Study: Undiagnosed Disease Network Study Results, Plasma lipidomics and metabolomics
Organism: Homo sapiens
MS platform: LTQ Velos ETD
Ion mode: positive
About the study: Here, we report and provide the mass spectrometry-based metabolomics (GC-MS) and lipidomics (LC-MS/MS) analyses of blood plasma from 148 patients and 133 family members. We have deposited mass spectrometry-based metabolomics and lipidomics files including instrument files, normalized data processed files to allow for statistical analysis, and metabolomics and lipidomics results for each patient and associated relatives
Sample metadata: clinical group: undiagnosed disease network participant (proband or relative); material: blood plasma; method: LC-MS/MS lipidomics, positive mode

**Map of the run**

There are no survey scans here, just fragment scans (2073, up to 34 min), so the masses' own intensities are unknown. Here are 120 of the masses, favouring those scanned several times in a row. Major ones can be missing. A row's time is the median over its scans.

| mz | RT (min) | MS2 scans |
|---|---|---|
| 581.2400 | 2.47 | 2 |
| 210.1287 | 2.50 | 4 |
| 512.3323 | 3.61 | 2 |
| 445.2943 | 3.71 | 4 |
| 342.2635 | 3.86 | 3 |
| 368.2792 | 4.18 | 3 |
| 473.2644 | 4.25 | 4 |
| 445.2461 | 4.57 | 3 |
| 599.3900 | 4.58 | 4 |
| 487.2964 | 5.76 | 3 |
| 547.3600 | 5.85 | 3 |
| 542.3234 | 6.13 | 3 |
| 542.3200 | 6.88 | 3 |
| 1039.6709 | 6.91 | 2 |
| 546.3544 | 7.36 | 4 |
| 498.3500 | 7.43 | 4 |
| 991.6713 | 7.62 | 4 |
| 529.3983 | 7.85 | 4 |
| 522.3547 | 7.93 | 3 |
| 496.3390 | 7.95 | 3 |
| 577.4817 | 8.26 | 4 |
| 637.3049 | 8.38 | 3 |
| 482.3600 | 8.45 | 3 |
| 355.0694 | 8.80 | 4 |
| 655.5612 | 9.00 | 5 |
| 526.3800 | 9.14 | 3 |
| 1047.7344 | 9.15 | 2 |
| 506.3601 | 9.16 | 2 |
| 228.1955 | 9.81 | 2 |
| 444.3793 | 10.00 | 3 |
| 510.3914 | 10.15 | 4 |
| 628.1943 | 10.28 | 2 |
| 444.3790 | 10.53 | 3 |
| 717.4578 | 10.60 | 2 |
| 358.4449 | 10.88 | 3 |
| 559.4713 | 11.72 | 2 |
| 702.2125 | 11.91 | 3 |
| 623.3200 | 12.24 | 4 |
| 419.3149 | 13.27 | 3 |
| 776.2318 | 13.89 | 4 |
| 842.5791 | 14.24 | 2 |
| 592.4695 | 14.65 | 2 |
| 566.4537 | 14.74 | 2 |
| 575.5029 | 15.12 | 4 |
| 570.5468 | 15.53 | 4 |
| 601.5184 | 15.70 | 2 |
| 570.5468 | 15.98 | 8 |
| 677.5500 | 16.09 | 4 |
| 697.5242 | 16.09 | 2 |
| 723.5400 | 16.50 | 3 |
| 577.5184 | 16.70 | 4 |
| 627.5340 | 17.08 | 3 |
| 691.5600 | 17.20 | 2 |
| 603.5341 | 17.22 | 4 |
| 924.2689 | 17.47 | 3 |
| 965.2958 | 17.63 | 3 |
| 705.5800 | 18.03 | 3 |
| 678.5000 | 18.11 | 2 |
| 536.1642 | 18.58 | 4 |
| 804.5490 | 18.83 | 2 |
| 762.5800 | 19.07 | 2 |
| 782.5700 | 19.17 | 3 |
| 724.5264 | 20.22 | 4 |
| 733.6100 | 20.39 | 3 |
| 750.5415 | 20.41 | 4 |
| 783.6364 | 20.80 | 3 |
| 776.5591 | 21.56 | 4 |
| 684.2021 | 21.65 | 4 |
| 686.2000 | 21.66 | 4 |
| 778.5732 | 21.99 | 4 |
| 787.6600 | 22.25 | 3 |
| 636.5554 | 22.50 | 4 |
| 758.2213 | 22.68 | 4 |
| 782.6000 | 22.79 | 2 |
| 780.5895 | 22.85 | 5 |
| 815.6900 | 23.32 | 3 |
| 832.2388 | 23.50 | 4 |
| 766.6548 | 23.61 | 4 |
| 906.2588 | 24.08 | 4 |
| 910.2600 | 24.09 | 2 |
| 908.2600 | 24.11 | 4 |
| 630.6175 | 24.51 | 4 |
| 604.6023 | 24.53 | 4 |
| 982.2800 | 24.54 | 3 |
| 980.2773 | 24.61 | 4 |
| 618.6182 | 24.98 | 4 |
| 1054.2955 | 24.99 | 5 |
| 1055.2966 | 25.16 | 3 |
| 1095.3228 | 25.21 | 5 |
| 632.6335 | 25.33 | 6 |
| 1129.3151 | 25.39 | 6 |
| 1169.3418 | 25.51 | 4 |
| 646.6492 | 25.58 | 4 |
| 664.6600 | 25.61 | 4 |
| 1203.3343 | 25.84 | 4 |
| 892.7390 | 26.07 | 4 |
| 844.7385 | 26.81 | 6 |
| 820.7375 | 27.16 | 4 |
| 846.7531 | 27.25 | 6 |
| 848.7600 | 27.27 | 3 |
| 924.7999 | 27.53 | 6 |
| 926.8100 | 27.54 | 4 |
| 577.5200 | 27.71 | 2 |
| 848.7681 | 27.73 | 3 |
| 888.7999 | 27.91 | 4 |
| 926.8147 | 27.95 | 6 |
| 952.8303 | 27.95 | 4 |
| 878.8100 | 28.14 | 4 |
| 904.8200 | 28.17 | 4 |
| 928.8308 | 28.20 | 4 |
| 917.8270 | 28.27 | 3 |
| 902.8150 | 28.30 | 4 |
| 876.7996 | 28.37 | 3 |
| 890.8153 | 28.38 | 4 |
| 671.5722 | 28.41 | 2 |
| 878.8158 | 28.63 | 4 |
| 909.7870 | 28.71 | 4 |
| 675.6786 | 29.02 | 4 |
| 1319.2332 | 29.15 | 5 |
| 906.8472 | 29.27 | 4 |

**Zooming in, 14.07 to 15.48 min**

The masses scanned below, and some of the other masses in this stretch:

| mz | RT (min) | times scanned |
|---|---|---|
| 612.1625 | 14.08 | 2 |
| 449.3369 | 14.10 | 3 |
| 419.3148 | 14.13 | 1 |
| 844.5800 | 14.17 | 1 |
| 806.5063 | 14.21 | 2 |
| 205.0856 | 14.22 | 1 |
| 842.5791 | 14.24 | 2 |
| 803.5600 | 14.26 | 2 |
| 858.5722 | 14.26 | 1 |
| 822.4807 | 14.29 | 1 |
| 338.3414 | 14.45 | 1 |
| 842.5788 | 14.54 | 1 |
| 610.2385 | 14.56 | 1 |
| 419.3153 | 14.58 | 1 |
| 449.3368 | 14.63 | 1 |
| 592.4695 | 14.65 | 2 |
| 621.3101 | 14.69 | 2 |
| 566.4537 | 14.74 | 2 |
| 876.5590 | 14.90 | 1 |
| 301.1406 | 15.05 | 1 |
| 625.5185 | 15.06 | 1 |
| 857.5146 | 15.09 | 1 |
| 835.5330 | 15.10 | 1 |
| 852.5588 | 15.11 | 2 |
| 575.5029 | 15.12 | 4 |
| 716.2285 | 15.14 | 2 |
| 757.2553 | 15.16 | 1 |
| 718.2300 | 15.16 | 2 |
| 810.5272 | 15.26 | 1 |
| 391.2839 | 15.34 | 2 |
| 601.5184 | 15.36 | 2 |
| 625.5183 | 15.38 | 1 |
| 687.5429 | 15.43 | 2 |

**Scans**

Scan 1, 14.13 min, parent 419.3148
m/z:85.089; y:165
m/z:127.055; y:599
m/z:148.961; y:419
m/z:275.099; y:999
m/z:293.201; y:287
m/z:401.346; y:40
Ion formula C26H43O4+; adduct and structure open. This scan alone may not settle the call. Some main peaks are unassigned, so the spectrum may be mixed.

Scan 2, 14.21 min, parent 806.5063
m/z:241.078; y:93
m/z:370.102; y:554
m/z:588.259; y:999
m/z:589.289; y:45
Tentative composition C48H69N3NaO6+. This scan alone may not settle the call. Some main peaks are unassigned, so the spectrum may be mixed.

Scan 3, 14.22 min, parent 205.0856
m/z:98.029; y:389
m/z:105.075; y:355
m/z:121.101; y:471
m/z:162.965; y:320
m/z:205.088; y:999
Tentative composition C12H13O3+.

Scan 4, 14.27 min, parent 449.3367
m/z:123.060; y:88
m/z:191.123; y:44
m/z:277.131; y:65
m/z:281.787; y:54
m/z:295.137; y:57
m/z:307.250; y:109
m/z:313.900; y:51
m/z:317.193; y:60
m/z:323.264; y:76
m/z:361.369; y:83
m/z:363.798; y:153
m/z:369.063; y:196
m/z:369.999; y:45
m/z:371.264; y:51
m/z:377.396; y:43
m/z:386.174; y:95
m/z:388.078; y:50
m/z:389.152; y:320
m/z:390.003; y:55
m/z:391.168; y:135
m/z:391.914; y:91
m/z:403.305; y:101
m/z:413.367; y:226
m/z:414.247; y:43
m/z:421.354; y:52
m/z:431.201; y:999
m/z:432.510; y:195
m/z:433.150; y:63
Tentative composition C26H45N2O4+. This scan alone may not settle the call. Some main peaks are unassigned, so the spectrum may be mixed.

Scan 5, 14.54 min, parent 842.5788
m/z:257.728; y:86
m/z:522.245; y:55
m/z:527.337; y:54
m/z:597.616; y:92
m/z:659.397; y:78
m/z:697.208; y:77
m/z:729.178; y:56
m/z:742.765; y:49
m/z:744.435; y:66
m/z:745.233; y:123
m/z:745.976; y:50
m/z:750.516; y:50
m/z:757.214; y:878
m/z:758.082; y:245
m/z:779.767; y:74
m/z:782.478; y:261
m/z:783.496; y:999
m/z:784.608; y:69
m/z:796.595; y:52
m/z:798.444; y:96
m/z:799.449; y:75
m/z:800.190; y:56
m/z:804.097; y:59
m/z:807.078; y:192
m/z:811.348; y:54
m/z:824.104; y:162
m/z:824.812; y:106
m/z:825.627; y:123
Tentative composition C50H76N5O6+. This ion alone may not settle the call. Some main peaks are unassigned, so the spectrum may be mixed.

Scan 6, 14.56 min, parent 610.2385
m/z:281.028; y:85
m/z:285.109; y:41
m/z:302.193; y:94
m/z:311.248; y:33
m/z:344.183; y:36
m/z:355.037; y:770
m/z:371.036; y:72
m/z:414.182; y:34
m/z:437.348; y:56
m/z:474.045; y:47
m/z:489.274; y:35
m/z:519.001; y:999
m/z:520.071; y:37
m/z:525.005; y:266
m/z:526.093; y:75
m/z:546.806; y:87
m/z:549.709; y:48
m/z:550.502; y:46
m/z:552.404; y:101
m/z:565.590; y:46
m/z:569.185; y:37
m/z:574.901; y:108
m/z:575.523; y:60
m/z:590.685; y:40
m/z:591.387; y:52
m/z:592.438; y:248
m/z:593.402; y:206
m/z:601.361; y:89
Likely siloxane background ion. This scan alone may not settle the call. Estimated probability 0.93.

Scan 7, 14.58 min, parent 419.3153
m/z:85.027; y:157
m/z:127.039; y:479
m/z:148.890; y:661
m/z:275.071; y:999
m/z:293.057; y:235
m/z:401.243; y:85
Ion formula C26H43O4+; adduct and structure open. This scan alone may not settle the call. Some main peaks are unassigned, so the spectrum may be mixed.

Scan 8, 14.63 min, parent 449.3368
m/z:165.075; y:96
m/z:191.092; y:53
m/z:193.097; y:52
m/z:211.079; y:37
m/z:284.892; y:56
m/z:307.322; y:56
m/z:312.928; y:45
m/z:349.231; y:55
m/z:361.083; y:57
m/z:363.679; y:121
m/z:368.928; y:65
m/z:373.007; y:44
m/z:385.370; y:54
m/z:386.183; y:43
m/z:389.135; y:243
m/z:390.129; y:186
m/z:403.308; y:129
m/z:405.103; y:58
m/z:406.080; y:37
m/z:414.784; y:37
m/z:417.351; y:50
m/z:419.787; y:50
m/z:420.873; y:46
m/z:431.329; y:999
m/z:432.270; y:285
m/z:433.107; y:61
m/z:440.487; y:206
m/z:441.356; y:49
Likely formula C26H44N2O4 ([M+H]+, ion C26H45N2O4+). Estimated probability 0.76.
Peak formulas, by exact mass:
  193.097 = C10H13N2O2+
  403.308 = C25H41NO3+•
  431.329 = C26H43N2O3+

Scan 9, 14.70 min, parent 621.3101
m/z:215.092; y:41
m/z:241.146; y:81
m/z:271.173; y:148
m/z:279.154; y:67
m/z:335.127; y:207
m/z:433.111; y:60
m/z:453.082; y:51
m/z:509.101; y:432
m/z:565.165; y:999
Ion formula C33H51O7P2+; adduct and structure open. This scan alone may not settle the call. Some main peaks are unassigned, so the spectrum may be mixed.

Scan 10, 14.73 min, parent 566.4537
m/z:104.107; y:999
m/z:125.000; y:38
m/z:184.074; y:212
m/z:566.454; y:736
Ion formula C30H65NO6P+; adduct and structure open. Estimated probability 1.00. Class: Glycerophospholipids.
Peak formulas, by exact mass:
  104.107 = C5H14NO+
  184.074 = C5H15NO4P+
  566.454 = C30H65NO6P+ precursor

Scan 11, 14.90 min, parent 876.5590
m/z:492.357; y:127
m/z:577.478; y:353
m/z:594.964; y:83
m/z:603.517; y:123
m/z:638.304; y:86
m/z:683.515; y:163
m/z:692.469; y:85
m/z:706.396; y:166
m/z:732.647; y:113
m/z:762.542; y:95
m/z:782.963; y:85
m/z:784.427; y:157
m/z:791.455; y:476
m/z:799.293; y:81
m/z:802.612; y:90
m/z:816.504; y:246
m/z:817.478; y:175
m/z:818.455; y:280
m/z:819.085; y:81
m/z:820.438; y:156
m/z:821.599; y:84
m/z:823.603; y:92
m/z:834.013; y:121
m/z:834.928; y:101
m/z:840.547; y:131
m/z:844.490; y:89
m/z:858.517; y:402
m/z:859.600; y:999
Tentative composition C45H83NO13P+. This scan alone may not settle the call.

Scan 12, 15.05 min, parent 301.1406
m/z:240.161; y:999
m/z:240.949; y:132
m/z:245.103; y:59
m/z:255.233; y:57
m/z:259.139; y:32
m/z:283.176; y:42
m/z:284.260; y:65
Ion formula C16H22NaO4+; adduct and structure open. This ion alone may not settle the call. Some main peaks are unassigned, so the spectrum may be mixed.

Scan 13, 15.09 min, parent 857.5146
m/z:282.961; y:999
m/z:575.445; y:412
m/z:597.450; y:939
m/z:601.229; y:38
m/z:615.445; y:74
Likely formula C43H79O13P ([M+Na]+, ion C43H79NaO13P+). Estimated probability 0.80. Class: Glycerophospholipids. This scan alone may not settle the call.
Peak formulas, by exact mass:
  575.445 = C32H64O6P+

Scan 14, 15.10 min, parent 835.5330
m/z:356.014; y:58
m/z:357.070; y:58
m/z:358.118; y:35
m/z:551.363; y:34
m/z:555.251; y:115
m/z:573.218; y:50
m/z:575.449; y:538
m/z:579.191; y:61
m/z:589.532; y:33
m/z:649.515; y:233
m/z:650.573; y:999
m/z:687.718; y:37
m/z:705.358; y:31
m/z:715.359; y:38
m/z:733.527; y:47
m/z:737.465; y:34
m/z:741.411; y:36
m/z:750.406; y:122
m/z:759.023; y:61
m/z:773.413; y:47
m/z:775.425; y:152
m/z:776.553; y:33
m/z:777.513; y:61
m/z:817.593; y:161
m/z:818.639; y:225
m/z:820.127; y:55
Comes out with scan 13, and the two masses fit one molecule, C43H79O13P, as [M+Na]+ there and [M+H]+ here. From this scan alone: Tentative composition C48H76NaO10+.

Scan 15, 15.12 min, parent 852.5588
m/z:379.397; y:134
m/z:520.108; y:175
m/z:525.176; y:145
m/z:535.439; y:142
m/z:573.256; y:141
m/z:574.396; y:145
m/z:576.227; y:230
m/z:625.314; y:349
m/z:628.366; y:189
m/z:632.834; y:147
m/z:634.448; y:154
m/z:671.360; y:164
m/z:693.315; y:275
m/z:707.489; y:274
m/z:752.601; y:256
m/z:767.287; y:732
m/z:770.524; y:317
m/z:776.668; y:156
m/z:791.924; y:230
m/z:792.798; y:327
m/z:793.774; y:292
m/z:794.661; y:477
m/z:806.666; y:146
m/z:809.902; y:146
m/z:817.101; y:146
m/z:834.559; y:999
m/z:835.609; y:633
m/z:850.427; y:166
Comes out with scan 13, and the two masses fit one molecule, C43H79O13P, as [M+Na]+ there and [M+NH4]+ here. So this ion is probably C43H83NO13P+.

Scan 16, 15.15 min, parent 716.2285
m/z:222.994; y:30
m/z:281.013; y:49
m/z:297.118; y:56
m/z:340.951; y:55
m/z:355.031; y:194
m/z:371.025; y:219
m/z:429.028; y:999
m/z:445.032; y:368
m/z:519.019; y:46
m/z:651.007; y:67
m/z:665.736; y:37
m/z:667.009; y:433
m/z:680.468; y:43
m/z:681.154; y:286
Likely siloxane background ion. This scan alone may not settle the call. Estimated probability 0.93.

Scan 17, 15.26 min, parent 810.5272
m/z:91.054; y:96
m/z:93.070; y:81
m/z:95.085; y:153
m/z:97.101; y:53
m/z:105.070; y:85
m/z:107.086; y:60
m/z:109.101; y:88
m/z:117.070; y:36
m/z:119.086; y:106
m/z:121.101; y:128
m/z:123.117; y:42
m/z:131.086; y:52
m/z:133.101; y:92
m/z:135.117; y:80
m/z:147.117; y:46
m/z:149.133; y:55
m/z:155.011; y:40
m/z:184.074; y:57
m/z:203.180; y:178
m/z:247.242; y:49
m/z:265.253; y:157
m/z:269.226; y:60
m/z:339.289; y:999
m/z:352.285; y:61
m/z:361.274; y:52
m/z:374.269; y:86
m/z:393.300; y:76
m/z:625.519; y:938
Lipid: PS 38:5 (C44H76NO10P, [M+H]+).
Peak formulas, by exact mass:
  91.054 = C7H7+
  93.070 = C7H9+
  95.085 = C7H11+
  97.101 = C7H13+
  105.070 = C8H9+
  107.086 = C8H11+
  109.101 = C8H13+
  119.086 = C9H11+
  121.101 = C9H13+
  123.117 = C9H15+
  131.086 = C10H11+
  133.101 = C10H13+
  135.117 = C10H15+
  147.117 = C11H15+
  149.133 = C11H17+
  203.180 = C15H23+
  247.242 = C18H31+
  265.253 = C18H33O+
  269.226 = C20H29+
  339.289 = C21H39O3+
  352.285 = C21H38NO3+
  361.274 = C23H37O3+
  374.269 = C23H36NO3+
  393.300 = C24H41O4+

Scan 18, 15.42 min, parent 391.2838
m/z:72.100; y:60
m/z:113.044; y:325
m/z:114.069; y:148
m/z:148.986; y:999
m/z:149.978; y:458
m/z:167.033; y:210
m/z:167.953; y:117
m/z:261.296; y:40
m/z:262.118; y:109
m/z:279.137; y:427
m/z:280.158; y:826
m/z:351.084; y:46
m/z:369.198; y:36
Likely formula C24H38O4 ([M+H]+, ion C24H39O4+). Some main peaks are unassigned, so the spectrum may be mixed.

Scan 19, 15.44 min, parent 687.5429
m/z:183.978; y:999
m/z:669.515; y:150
Likely inorganic or metal-containing ion. Estimated probability 0.65.

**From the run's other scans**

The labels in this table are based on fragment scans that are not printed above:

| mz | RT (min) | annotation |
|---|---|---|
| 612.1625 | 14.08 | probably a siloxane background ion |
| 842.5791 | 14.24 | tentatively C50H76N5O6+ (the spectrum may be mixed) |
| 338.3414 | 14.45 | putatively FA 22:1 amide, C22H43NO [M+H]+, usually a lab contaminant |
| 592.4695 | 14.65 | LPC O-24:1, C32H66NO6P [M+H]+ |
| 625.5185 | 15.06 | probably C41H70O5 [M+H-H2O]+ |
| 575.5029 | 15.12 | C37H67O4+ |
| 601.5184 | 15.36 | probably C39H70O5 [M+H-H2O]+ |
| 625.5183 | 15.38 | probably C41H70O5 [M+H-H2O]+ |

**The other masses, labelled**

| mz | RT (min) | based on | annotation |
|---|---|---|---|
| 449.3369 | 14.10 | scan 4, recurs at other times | tentatively C26H45N2O4+ (the spectrum may be mixed) (perhaps background, or a peak's tail) |
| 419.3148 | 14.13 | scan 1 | probably C26H43O4+ (the spectrum may be mixed) |
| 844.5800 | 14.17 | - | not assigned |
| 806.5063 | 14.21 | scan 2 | tentatively C48H69N3NaO6+ (the spectrum may be mixed) |
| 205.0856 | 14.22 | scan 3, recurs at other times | tentatively C12H13O3+ (perhaps background, or a peak's tail) |
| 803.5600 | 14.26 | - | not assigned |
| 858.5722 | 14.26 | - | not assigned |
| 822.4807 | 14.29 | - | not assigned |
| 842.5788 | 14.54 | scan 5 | tentatively C50H76N5O6+ (the spectrum may be mixed) |
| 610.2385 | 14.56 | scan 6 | probably a siloxane background ion |
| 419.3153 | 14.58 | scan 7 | probably C26H43O4+ (the spectrum may be mixed) |
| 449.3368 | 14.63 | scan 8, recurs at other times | probably C26H44N2O4 [M+H]+ (perhaps background, or a peak's tail) |
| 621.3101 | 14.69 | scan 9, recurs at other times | probably C33H51O7P2+ (the spectrum may be mixed) (perhaps background, or a peak's tail) |
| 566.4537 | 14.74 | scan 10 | C30H65NO6P+ |
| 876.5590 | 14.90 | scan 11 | tentatively C45H83NO13P+ |
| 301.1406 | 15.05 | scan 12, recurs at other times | probably C16H22NaO4+ (the spectrum may be mixed) (perhaps background, or a peak's tail) |
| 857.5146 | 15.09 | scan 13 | probably C43H79O13P [M+Na]+ |
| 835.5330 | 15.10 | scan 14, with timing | tentatively C48H76NaO10+, though it may just be [M+H]+ of the molecule that gives 857.5146 (C43H79O13P) |
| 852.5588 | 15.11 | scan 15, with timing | probably [M+NH4]+ of the molecule that gives 857.5146 (C43H79O13P) |
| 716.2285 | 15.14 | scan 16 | probably a siloxane background ion |
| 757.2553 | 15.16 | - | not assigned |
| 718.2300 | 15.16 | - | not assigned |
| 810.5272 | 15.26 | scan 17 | PS 38:5, C44H76NO10P [M+H]+ |
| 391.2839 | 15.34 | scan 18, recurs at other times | probably C24H38O4 [M+H]+ (the spectrum may be mixed) (perhaps background, or a peak's tail) |
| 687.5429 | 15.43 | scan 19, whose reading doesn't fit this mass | not assigned |

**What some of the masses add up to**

- At 15.09 min, 2 masses probably come from one molecule, C43H79O13P: 857.5146 [M+Na]+ and 852.5588 [M+NH4]+.